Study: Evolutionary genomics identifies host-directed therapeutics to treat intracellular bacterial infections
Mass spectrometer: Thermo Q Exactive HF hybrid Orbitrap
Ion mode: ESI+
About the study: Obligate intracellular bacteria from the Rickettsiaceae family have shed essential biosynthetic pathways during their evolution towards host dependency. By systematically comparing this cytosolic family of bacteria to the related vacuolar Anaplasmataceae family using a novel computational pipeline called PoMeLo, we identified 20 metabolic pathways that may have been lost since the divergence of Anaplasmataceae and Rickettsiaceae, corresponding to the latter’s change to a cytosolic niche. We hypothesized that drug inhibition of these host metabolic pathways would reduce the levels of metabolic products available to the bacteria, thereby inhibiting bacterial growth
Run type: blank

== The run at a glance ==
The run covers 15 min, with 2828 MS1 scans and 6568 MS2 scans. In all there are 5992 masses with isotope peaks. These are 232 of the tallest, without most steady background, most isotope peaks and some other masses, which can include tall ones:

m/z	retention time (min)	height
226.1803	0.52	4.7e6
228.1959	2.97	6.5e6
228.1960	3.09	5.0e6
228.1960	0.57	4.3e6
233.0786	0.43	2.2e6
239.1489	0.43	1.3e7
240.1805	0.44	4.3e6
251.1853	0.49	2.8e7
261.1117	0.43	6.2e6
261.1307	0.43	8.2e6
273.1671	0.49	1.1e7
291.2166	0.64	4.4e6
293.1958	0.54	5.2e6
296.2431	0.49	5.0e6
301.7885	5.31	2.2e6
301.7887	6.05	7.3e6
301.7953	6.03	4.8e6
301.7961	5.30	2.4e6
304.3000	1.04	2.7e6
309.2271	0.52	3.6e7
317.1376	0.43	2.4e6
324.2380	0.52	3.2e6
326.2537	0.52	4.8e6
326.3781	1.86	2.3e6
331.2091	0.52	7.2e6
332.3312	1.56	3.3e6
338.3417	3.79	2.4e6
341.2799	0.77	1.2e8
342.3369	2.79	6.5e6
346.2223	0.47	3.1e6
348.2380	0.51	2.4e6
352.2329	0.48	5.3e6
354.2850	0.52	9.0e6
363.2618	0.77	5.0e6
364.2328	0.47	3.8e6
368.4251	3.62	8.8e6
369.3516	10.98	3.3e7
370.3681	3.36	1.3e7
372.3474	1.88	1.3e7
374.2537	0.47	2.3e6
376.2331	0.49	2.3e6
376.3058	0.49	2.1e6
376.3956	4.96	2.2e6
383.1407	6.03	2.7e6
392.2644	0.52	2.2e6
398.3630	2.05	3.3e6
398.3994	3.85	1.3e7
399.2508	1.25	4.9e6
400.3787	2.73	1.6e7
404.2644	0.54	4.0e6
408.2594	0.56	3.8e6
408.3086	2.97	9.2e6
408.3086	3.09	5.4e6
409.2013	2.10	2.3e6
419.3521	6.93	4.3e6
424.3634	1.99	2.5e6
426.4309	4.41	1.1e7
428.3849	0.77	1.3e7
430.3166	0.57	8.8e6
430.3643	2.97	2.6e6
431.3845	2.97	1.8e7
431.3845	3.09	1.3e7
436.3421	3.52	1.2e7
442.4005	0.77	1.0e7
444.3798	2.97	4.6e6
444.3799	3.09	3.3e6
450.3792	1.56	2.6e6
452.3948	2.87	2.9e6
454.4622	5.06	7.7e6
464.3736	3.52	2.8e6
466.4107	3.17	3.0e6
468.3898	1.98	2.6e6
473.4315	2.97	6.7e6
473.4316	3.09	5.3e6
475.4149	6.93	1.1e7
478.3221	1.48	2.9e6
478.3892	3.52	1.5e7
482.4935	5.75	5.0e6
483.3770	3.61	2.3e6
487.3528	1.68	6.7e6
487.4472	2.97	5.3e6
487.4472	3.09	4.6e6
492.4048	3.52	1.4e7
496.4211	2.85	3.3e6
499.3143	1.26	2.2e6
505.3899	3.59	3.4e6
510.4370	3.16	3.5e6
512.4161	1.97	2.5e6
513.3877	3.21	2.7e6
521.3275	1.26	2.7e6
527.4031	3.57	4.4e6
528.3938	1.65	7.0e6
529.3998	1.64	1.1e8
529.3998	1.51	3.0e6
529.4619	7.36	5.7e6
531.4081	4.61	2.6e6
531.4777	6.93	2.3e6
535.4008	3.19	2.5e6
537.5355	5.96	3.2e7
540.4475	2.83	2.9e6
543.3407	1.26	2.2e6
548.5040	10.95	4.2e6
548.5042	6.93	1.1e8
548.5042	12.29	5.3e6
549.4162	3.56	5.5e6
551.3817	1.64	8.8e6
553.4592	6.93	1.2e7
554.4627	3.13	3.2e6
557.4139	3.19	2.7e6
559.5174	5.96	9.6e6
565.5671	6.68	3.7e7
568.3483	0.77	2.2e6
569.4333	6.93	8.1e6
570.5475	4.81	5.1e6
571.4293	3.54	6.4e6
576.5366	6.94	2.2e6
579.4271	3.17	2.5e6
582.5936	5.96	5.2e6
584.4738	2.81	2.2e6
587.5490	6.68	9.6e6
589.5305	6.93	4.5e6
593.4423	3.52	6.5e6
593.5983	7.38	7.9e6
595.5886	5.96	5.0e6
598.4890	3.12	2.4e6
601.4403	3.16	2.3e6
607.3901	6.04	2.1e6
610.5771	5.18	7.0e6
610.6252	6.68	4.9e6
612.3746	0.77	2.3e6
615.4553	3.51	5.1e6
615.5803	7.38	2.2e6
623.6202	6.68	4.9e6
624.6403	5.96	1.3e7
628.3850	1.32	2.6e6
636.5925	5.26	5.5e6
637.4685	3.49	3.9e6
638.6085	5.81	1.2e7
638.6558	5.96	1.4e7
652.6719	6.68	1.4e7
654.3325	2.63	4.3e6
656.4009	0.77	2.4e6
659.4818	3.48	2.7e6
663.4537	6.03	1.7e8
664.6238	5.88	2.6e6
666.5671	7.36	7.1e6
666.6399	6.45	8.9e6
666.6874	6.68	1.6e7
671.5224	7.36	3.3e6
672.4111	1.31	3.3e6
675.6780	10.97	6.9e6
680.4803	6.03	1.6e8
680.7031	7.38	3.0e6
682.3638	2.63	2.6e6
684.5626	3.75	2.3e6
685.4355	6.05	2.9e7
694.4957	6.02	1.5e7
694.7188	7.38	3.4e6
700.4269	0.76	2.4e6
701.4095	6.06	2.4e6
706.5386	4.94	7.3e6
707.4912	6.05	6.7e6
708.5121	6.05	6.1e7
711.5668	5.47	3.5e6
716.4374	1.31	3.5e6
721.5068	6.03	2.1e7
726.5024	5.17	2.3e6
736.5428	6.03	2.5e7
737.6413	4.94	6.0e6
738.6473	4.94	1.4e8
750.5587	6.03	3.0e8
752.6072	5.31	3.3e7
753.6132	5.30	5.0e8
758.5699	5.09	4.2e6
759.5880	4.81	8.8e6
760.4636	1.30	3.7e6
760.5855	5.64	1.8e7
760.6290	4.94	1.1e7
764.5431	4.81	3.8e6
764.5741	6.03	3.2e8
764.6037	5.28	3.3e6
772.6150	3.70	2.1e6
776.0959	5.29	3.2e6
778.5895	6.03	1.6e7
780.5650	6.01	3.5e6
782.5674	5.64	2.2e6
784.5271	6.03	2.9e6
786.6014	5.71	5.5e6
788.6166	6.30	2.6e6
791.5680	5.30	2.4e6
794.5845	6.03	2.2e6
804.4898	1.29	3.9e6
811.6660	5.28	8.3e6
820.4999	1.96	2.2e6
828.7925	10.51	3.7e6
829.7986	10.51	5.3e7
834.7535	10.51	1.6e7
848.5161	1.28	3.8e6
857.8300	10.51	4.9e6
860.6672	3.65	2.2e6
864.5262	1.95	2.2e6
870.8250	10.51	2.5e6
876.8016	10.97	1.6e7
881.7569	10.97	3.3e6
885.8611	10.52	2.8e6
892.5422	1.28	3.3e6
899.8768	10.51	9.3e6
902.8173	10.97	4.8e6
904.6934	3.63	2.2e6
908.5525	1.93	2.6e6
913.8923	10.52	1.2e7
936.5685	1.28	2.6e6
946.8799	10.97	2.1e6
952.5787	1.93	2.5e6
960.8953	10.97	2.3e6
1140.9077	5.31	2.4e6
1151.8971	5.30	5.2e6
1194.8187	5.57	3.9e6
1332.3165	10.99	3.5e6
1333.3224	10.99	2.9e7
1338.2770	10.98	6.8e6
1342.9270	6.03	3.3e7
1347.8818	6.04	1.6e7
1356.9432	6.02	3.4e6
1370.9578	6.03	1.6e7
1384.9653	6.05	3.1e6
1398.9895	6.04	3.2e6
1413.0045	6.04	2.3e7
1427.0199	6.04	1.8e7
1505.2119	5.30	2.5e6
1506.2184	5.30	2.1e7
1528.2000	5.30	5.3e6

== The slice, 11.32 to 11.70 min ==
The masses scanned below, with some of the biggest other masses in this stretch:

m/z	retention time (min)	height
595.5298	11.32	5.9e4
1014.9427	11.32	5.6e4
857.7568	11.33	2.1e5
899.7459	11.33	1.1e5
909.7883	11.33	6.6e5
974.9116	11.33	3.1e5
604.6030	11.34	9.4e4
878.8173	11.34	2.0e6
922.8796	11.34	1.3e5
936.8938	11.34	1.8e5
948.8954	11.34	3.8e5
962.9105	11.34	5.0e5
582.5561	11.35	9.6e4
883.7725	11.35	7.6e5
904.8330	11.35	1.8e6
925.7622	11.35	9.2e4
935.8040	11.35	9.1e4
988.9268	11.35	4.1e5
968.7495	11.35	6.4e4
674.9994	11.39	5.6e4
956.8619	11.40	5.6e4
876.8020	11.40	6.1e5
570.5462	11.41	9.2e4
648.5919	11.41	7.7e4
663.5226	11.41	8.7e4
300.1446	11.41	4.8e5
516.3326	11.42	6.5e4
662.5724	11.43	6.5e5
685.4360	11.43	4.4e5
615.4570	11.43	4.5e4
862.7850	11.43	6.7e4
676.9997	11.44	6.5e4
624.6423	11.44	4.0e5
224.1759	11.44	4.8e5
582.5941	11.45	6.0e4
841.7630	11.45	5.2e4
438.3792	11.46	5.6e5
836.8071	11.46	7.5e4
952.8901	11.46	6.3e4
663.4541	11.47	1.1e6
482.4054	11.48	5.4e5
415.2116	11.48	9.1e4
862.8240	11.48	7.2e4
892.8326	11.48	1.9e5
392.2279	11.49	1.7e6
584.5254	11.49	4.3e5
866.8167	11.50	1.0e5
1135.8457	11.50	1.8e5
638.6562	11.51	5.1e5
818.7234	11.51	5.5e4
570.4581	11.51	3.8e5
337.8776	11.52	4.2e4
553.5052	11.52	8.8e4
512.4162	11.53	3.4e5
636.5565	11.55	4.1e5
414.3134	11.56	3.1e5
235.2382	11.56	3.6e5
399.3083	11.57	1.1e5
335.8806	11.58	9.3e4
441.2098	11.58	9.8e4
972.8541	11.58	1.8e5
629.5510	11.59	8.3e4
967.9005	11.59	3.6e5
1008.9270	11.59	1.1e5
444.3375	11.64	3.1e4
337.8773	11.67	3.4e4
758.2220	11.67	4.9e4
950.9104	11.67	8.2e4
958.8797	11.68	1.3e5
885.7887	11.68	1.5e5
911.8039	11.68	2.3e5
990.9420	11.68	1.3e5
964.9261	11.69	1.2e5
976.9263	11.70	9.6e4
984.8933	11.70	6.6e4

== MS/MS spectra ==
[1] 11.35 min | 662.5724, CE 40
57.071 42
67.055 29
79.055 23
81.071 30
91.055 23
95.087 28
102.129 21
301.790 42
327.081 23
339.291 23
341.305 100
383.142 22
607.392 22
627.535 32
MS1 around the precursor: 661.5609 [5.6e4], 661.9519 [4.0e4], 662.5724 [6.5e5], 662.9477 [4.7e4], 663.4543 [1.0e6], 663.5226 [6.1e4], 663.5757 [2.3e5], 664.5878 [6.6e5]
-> Ion formula C41H76NO5+; adduct and structure open. (p = 0.99). Class: Glycerolipids.
Peak formulas, by exact mass: 339.291: C21H39O3+; 95.087: C7H11+; 91.055: C7H7+; 81.071: C6H9+; 79.055: C6H7+; 67.055: C5H7+; 57.071: C4H9+

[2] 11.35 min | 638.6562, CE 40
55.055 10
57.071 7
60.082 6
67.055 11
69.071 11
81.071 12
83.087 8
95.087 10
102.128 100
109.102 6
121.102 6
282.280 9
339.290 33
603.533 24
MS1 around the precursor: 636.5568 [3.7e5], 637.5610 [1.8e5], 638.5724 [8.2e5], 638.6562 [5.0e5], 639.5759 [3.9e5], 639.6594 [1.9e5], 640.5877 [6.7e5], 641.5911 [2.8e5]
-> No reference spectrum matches. Ranked ion formulas (unconfirmed): C40H84N3O2+, score 0.19. Fragments with one fitting formula: 121.102 C9H13+, 109.102 C8H13+, 102.128 C6H16N+. The spectrum may be mixed.

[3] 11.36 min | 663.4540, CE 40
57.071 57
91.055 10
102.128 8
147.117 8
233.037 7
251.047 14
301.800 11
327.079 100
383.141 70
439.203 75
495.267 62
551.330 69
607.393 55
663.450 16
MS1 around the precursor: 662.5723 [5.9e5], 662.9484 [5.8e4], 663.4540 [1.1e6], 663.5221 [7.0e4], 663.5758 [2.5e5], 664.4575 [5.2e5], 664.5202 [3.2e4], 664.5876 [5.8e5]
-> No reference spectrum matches. No formula scored well. Fragments with one fitting formula: 102.128 C6H16N+, 91.055 C7H7+, 57.071 C4H9+.

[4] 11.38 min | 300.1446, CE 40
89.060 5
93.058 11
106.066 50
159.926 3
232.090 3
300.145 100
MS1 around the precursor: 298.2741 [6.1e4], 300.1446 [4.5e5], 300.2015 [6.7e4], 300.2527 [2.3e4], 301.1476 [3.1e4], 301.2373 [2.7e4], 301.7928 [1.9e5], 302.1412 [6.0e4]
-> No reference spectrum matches. Ranked ion formulas (unconfirmed): C14H22NO6+, score 0.61. Under C14H22NO6+: fragments: 106.066 C7H8N+, 89.060 C4H9O2+.

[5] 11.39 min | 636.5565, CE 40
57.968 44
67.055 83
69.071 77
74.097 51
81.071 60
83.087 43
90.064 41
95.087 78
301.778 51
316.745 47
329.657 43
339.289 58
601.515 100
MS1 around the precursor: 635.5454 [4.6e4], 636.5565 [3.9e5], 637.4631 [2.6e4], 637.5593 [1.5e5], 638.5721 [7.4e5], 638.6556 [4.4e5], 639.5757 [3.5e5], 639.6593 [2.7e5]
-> Ion formula C39H74NO5+; adduct and structure open. (p = 1.00).
Peak formulas, by exact mass: 95.087: C7H11+; 83.087: C6H11+; 81.071: C6H9+; 69.071: C5H9+; 67.055: C5H7+

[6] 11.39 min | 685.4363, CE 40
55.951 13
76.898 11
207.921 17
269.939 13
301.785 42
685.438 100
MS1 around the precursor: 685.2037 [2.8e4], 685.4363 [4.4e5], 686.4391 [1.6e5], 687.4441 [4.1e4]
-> Ion formula C42H63NaO4P+; adduct and structure open. Another ion of the same compound would help confirm this.

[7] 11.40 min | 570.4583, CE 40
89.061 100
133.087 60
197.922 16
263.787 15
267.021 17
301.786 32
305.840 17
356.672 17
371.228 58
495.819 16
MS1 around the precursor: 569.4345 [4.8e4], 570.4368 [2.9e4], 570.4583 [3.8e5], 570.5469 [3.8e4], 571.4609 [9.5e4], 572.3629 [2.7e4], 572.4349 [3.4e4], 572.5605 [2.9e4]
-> Ion formula C29H64NO9+; adduct and structure open. A better scan would help confirm this.

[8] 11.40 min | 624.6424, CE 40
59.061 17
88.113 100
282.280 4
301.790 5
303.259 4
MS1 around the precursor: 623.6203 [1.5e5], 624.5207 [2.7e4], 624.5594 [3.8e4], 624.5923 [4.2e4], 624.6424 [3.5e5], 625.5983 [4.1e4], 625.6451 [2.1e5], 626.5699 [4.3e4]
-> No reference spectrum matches. Ranked ion formulas (unconfirmed): C44H82N+, score 0.10. Fragments with one fitting formula: 88.113 C5H14N+.

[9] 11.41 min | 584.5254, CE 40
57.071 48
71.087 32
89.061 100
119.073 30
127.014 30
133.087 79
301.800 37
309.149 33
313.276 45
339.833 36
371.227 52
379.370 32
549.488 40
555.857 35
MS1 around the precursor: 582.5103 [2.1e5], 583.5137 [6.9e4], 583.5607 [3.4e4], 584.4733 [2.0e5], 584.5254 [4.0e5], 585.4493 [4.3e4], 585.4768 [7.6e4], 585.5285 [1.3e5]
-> Best ion formula, uncertain: C35H70NO5+. (p = 0.81).
Peak formulas, by exact mass: 313.276: C19H37O3+; 71.087: C5H11+; 57.071: C4H9+

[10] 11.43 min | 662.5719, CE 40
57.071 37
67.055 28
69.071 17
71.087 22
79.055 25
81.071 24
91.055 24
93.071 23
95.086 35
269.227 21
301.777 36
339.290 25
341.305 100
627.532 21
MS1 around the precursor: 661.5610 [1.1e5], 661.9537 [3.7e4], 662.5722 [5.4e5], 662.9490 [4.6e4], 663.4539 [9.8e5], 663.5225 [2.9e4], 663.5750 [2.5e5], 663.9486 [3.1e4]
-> Best ion formula, uncertain: C39H77NNaO5+. Another ion of the same compound would help confirm this. (p = 0.80).
Peak formulas, by exact mass: 339.290: C19H40NaO3+; 95.086: C7H11+; 93.071: C7H9+; 91.055: C7H7+; 81.071: C6H9+; 79.055: C6H7+; 71.087: C5H11+; 69.071: C5H9+; 67.055: C5H7+; 57.071: C4H9+

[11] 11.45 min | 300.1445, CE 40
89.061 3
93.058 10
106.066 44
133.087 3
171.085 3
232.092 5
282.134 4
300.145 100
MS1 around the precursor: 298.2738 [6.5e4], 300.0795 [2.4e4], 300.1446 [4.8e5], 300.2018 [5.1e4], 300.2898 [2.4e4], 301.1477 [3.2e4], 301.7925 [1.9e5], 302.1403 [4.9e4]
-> Level 4: C14H21NO6 | [M+H]+.
Peak formulas, by exact mass: 300.145: precursor; 133.087: C6H13O3+; 106.066: C7H8N+; 93.058: C6H7N+•; 89.061: C4H9O2+

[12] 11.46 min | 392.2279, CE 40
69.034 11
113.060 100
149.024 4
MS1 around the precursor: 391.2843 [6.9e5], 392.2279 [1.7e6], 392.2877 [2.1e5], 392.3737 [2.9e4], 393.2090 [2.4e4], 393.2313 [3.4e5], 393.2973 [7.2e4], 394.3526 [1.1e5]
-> Ion C18H34NO8+, likely [M+NH4]+ of C18H30O8; structure open. (p = 0.98).
Peak formulas, by exact mass: 149.024: C8H5O3+; 113.060: C6H9O2+; 69.034: C4H5O+
Structure candidates for C18H30O8 [M+NH4]+, most likely first: C=C(C)C(=O)OCCOCCOCCOCCOCCOC(=O)C(=C)C: 53%; something else: 47%

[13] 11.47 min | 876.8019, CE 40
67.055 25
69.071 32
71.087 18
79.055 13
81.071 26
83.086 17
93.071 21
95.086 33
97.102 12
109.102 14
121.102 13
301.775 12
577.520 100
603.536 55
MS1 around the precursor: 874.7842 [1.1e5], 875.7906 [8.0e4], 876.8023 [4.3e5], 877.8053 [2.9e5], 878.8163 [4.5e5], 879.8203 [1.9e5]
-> [M+NH4]+ of TG 52:2, C55H102O6 (rule-based lipid annotation). Only the total of carbons and double bonds is known.
Peak formulas, by exact mass: 121.102: C9H13+; 109.102: C8H13+; 97.102: C7H13+; 95.086: C7H11+; 93.071: C7H9+; 83.086: C6H11+; 81.071: C6H9+; 79.055: C6H7+; 71.087: C5H11+; 69.071: C5H9+; 67.055: C5H7+

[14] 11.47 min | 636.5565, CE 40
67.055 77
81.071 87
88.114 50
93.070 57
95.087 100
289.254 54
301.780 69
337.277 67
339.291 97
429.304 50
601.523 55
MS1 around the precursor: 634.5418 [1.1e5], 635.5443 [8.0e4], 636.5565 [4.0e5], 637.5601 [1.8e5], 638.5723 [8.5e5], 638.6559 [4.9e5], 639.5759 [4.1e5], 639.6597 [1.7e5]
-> Ion formula C39H74NO5+; adduct and structure open. (p = 0.99). Class: Glycerolipids.
Peak formulas, by exact mass: 601.523: C39H69O4+; 339.291: C21H39O3+; 289.254: C20H33O+; 95.087: C7H11+; 93.070: C7H9+; 81.071: C6H9+; 67.055: C5H7+

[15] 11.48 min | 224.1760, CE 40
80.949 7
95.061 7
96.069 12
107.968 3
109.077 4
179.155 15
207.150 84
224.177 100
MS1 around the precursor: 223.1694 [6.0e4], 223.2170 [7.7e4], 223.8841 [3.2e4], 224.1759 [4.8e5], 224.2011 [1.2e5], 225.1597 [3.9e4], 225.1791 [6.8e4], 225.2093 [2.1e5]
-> Ion formula C12H22N3O+; adduct and structure open. (p = 0.96).
Peak formulas, by exact mass: 224.177: precursor; 207.150: C12H19N2O+; 179.155: C11H19N2+; 109.077: C6H9N2+; 95.061: C5H7N2+

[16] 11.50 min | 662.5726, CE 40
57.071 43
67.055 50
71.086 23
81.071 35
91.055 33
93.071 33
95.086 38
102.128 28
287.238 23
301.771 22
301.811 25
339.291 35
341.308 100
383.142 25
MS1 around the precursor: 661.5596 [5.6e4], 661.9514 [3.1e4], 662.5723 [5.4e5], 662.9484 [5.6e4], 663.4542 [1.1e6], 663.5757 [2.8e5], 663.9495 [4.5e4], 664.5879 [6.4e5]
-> Ion formula C41H76NO5+; adduct and structure open. (p = 0.99).
Peak formulas, by exact mass: 341.308: C21H41O3+; 339.291: C21H39O3+; 287.238: C20H31O+; 95.086: C7H11+; 93.071: C7H9+; 91.055: C7H7+; 81.071: C6H9+; 71.086: C5H11+; 67.055: C5H7+; 57.071: C4H9+

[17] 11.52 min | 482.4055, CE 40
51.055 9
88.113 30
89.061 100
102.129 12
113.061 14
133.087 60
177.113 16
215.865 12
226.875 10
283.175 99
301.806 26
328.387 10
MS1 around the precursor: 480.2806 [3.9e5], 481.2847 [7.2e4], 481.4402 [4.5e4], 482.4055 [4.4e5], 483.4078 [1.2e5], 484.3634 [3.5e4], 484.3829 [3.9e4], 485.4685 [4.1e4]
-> Ion formula C25H56NO7+; adduct and structure open. (p = 0.98). Class: Organooxygen compounds.
Peak formulas, by exact mass: 113.061: C6H9O2+

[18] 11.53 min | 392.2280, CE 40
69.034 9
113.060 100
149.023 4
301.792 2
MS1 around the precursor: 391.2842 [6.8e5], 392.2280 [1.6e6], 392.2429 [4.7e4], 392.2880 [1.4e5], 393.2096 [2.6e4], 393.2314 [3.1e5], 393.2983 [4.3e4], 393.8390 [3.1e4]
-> Ion C18H34NO8+, likely [M+NH4]+ of C18H30O8; structure open. (p = 0.98).
Peak formulas, by exact mass: 149.023: C8H5O3+; 113.060: C6H9O2+; 69.034: C4H5O+
Structure candidates for C18H30O8 [M+NH4]+, most likely first: C=C(C)C(=O)OCCOCCOCCOCCOCCOC(=O)C(=C)C: 53%; something else: 47%

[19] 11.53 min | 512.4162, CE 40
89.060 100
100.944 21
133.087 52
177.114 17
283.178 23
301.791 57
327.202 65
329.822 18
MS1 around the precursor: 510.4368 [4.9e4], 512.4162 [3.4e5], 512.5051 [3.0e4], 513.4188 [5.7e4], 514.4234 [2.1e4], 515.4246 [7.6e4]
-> Ion C26H58NO8+, likely [M+NH4]+ of C26H54O8; structure open.

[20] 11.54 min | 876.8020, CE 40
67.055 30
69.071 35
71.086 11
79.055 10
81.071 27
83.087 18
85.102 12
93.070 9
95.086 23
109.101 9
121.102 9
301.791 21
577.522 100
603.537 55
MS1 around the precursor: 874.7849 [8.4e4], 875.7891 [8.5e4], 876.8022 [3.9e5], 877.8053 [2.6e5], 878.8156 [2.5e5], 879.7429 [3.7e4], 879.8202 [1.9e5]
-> [M+NH4]+ of TG 52:2, C55H102O6 (rule-based lipid annotation). Only the total of carbons and double bonds is known.
Peak formulas, by exact mass: 603.537: C39H71O4+; 577.522: C37H69O4+; 121.102: C9H13+; 109.101: C8H13+; 95.086: C7H11+; 93.070: C7H9+; 85.102: C6H13+; 83.087: C6H11+; 81.071: C6H9+; 79.055: C6H7+; 71.086: C5H11+; 69.071: C5H9+; 67.055: C5H7+

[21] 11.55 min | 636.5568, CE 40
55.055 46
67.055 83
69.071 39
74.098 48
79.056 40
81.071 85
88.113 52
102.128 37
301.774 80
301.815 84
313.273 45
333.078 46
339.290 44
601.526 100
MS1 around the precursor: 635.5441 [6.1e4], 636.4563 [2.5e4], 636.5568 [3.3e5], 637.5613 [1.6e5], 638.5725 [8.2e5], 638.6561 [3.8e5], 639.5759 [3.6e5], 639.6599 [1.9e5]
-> Best ion formula, uncertain: C39H74NO5+. (p = 0.64).
Peak formulas, by exact mass: 339.290: C21H39O3+; 81.071: C6H9+; 79.056: C6H7+; 69.071: C5H9+; 67.055: C5H7+; 55.055: C4H7+

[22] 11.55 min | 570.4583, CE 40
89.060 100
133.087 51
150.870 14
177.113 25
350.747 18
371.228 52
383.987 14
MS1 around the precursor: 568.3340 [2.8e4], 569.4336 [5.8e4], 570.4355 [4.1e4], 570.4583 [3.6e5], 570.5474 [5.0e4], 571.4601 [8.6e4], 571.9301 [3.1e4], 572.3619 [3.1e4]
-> Ion C29H64NO9+, likely [M+NH4]+ of C29H60O9; structure open. (p = 0.93).
Peak formulas, by exact mass: 177.113: C8H17O4+; 133.087: C6H13O3+; 89.060: C4H9O2+
Structure candidates for C29H60O9 [M+NH4]+, most likely first: CCCCCCCCCCCC(C)OCCOCCOCCOCCOCCOCCOCCOCCO: 26%; CCCCCCCCCCCCCOCCOCCOCCOCCOCCOCCOCCOCCO: 14%; CCCCCCCCCCC(CC)OCCOCCOCCOCCOCCOCCOCCOCCO (in silico): 4%; CCCCCCC(CCCCCC)OCCOCCOCCOCCOCCOCCOCCOCCO (in silico): 3%; something else: 53%

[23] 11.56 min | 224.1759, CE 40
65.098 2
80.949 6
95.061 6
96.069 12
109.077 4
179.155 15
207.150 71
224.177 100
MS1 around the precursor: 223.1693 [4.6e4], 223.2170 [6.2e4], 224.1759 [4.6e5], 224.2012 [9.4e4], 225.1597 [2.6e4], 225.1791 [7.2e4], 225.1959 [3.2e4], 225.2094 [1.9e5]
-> Ion formula C12H22N3O+; adduct and structure open. (p = 0.96).
Peak formulas, by exact mass: 224.177: precursor; 207.150: C12H19N2O+; 179.155: C11H19N2+; 109.077: C6H9N2+; 95.061: C5H7N2+

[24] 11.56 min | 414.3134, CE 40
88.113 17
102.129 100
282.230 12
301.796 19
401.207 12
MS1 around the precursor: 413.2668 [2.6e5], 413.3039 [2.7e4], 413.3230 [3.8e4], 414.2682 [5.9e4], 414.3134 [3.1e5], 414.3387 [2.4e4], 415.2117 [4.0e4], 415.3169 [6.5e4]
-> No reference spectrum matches. Ranked ion formulas (unconfirmed): C23H45NO3P+, score 0.24. Fragments with one fitting formula: 102.129 C6H16N+, 88.113 C5H14N+.

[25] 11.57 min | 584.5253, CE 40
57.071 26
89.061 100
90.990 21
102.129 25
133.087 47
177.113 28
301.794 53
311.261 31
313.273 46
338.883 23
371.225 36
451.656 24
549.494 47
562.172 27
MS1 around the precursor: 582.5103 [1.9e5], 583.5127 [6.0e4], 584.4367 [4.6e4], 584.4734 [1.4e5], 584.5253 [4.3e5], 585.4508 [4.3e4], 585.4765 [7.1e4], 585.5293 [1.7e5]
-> Ion formula C35H70NO5+; adduct and structure open.

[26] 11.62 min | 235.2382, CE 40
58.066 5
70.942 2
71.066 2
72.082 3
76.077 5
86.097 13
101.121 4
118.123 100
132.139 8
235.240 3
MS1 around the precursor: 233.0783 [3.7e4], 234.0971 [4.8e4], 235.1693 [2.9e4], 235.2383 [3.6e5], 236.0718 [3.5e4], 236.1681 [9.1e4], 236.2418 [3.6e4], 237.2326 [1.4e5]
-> The ion at 118.123 would be the monomer if this is a proton-bound dimer. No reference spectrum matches. No formula scored well. Fragments with one fitting formula: 132.139 C7H18NO+, 118.123 C6H16NO+.

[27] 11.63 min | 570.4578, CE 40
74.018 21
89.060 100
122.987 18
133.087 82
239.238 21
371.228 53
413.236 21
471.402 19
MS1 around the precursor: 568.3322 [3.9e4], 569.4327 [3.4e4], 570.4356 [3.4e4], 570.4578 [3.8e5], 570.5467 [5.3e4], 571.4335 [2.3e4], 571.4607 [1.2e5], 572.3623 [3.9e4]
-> Ion C29H64NO9+, likely [M+NH4]+ of C29H60O9; structure open. A better scan would help confirm this. (p = 0.80).
Peak formulas, by exact mass: 239.238: C16H31O+; 133.087: C6H13O3+; 89.060: C4H9O2+
Structure candidates for C29H60O9 [M+NH4]+, most likely first: CCCCCCCCCCCCCOCCOCCOCCOCCOCCOCCOCCOCCO: 24%; CCCCCCCCCCCC(C)OCCOCCOCCOCCOCCOCCOCCOCCO: 7%; CC(C)CCCCCCCCCCOCCOCCOCCOCCOCCOCCOCCOCCO: 5%; something else: 64%

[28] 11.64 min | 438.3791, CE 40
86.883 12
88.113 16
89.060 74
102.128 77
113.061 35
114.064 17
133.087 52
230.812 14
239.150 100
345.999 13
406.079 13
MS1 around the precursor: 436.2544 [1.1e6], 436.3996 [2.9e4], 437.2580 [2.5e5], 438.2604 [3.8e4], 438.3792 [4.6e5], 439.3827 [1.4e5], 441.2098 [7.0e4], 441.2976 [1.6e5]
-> Best ion formula, uncertain: C23H52NO6+. (p = 0.75). Class: Organooxygen compounds.
Peak formulas, by exact mass: 239.150: C10H23O6+; 113.061: C6H9O2+

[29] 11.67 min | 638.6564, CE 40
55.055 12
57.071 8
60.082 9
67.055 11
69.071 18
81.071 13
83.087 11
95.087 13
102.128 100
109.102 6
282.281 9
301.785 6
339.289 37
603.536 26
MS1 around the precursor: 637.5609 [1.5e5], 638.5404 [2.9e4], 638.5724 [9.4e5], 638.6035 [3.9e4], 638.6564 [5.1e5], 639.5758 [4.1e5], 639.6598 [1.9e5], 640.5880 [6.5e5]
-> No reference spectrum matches. Ranked ion formulas (unconfirmed): C40H84N3O2+, score 0.24. Fragments with one fitting formula: 109.102 C8H13+, 102.128 C6H16N+, 95.087 C7H11+, 81.071 C6H9+, 69.071 C5H9+. The spectrum may be mixed.

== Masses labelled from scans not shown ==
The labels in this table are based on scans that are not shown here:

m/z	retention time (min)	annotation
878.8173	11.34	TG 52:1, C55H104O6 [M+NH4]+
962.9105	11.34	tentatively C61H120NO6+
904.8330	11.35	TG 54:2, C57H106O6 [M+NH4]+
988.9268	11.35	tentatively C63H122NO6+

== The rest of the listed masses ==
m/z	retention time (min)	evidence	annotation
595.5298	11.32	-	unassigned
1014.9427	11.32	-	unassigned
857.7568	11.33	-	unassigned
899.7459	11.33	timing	probably [M+K]+ of the molecule that gives 878.8173 (TG 52:1)
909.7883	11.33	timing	probably [M+Na]+ of the molecule that gives 904.8330 (TG 54:2)
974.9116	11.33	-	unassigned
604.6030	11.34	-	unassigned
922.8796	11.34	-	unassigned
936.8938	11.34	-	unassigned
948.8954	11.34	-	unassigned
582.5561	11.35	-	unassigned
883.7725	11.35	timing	probably [M+Na]+ of the molecule that gives 878.8173 (TG 52:1)
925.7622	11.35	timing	probably [M+K]+ of the molecule that gives 904.8330 (TG 54:2)
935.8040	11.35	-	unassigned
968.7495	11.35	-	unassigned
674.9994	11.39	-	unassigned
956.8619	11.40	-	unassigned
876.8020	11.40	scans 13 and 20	TG 52:2, C55H102O6 [M+NH4]+
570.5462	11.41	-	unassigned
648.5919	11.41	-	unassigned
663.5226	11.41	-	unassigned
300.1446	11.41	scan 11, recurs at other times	probably C14H21NO6 [M+H]+ (perhaps background, or a peak's tail)
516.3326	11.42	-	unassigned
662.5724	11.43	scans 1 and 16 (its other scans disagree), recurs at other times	C41H76NO5+ (perhaps background, or a peak's tail)
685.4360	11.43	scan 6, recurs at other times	probably C42H63NaO4P+ (perhaps background, or a peak's tail)
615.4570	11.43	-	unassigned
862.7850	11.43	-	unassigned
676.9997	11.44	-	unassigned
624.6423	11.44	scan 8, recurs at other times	unassigned (perhaps background, or a peak's tail)
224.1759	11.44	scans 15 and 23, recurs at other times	C12H22N3O+ (perhaps background, or a peak's tail)
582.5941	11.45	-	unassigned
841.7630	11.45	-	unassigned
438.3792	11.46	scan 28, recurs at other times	tentatively C23H52NO6+ (perhaps background, or a peak's tail)
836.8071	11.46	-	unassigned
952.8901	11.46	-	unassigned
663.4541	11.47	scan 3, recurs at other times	unassigned (perhaps background, or a peak's tail)
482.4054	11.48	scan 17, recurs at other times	C25H56NO7+ (perhaps background, or a peak's tail)
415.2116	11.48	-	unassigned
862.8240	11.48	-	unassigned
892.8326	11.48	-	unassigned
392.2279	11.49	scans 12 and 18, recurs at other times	probably C18H30O8 [M+NH4]+ (perhaps background, or a peak's tail)
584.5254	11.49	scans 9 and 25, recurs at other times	tentatively C35H70NO5+ (perhaps background, or a peak's tail)
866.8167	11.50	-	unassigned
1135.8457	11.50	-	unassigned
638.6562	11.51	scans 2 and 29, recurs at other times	unassigned (perhaps background, or a peak's tail)
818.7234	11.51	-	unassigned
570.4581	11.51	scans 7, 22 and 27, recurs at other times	probably C29H60O9 [M+NH4]+ (perhaps background, or a peak's tail)
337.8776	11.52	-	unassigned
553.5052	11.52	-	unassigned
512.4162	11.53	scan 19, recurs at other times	probably C26H54O8 [M+NH4]+ (perhaps background, or a peak's tail)
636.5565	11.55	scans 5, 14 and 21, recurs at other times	C39H74NO5+ (perhaps background, or a peak's tail)
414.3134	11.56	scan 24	unassigned
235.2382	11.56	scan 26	unassigned
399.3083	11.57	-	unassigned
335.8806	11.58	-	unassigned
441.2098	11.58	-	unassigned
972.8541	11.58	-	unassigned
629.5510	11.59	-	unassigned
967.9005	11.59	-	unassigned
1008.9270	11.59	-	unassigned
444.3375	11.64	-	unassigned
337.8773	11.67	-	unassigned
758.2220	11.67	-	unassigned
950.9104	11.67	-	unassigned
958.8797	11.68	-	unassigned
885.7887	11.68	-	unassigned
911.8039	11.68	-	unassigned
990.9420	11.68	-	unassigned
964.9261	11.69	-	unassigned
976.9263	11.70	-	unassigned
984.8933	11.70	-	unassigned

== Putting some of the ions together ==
- At 11.34 min, 3 masses probably come from one molecule, TG 52:1 (C55H104O6): 878.8173 [M+NH4]+, 883.7725 [M+Na]+ and 899.7459 [M+K]+.
- At 11.35 min, 3 masses probably come from one molecule, TG 54:2 (C57H106O6): 904.8330 [M+NH4]+, 909.7883 [M+Na]+ and 925.7622 [M+K]+.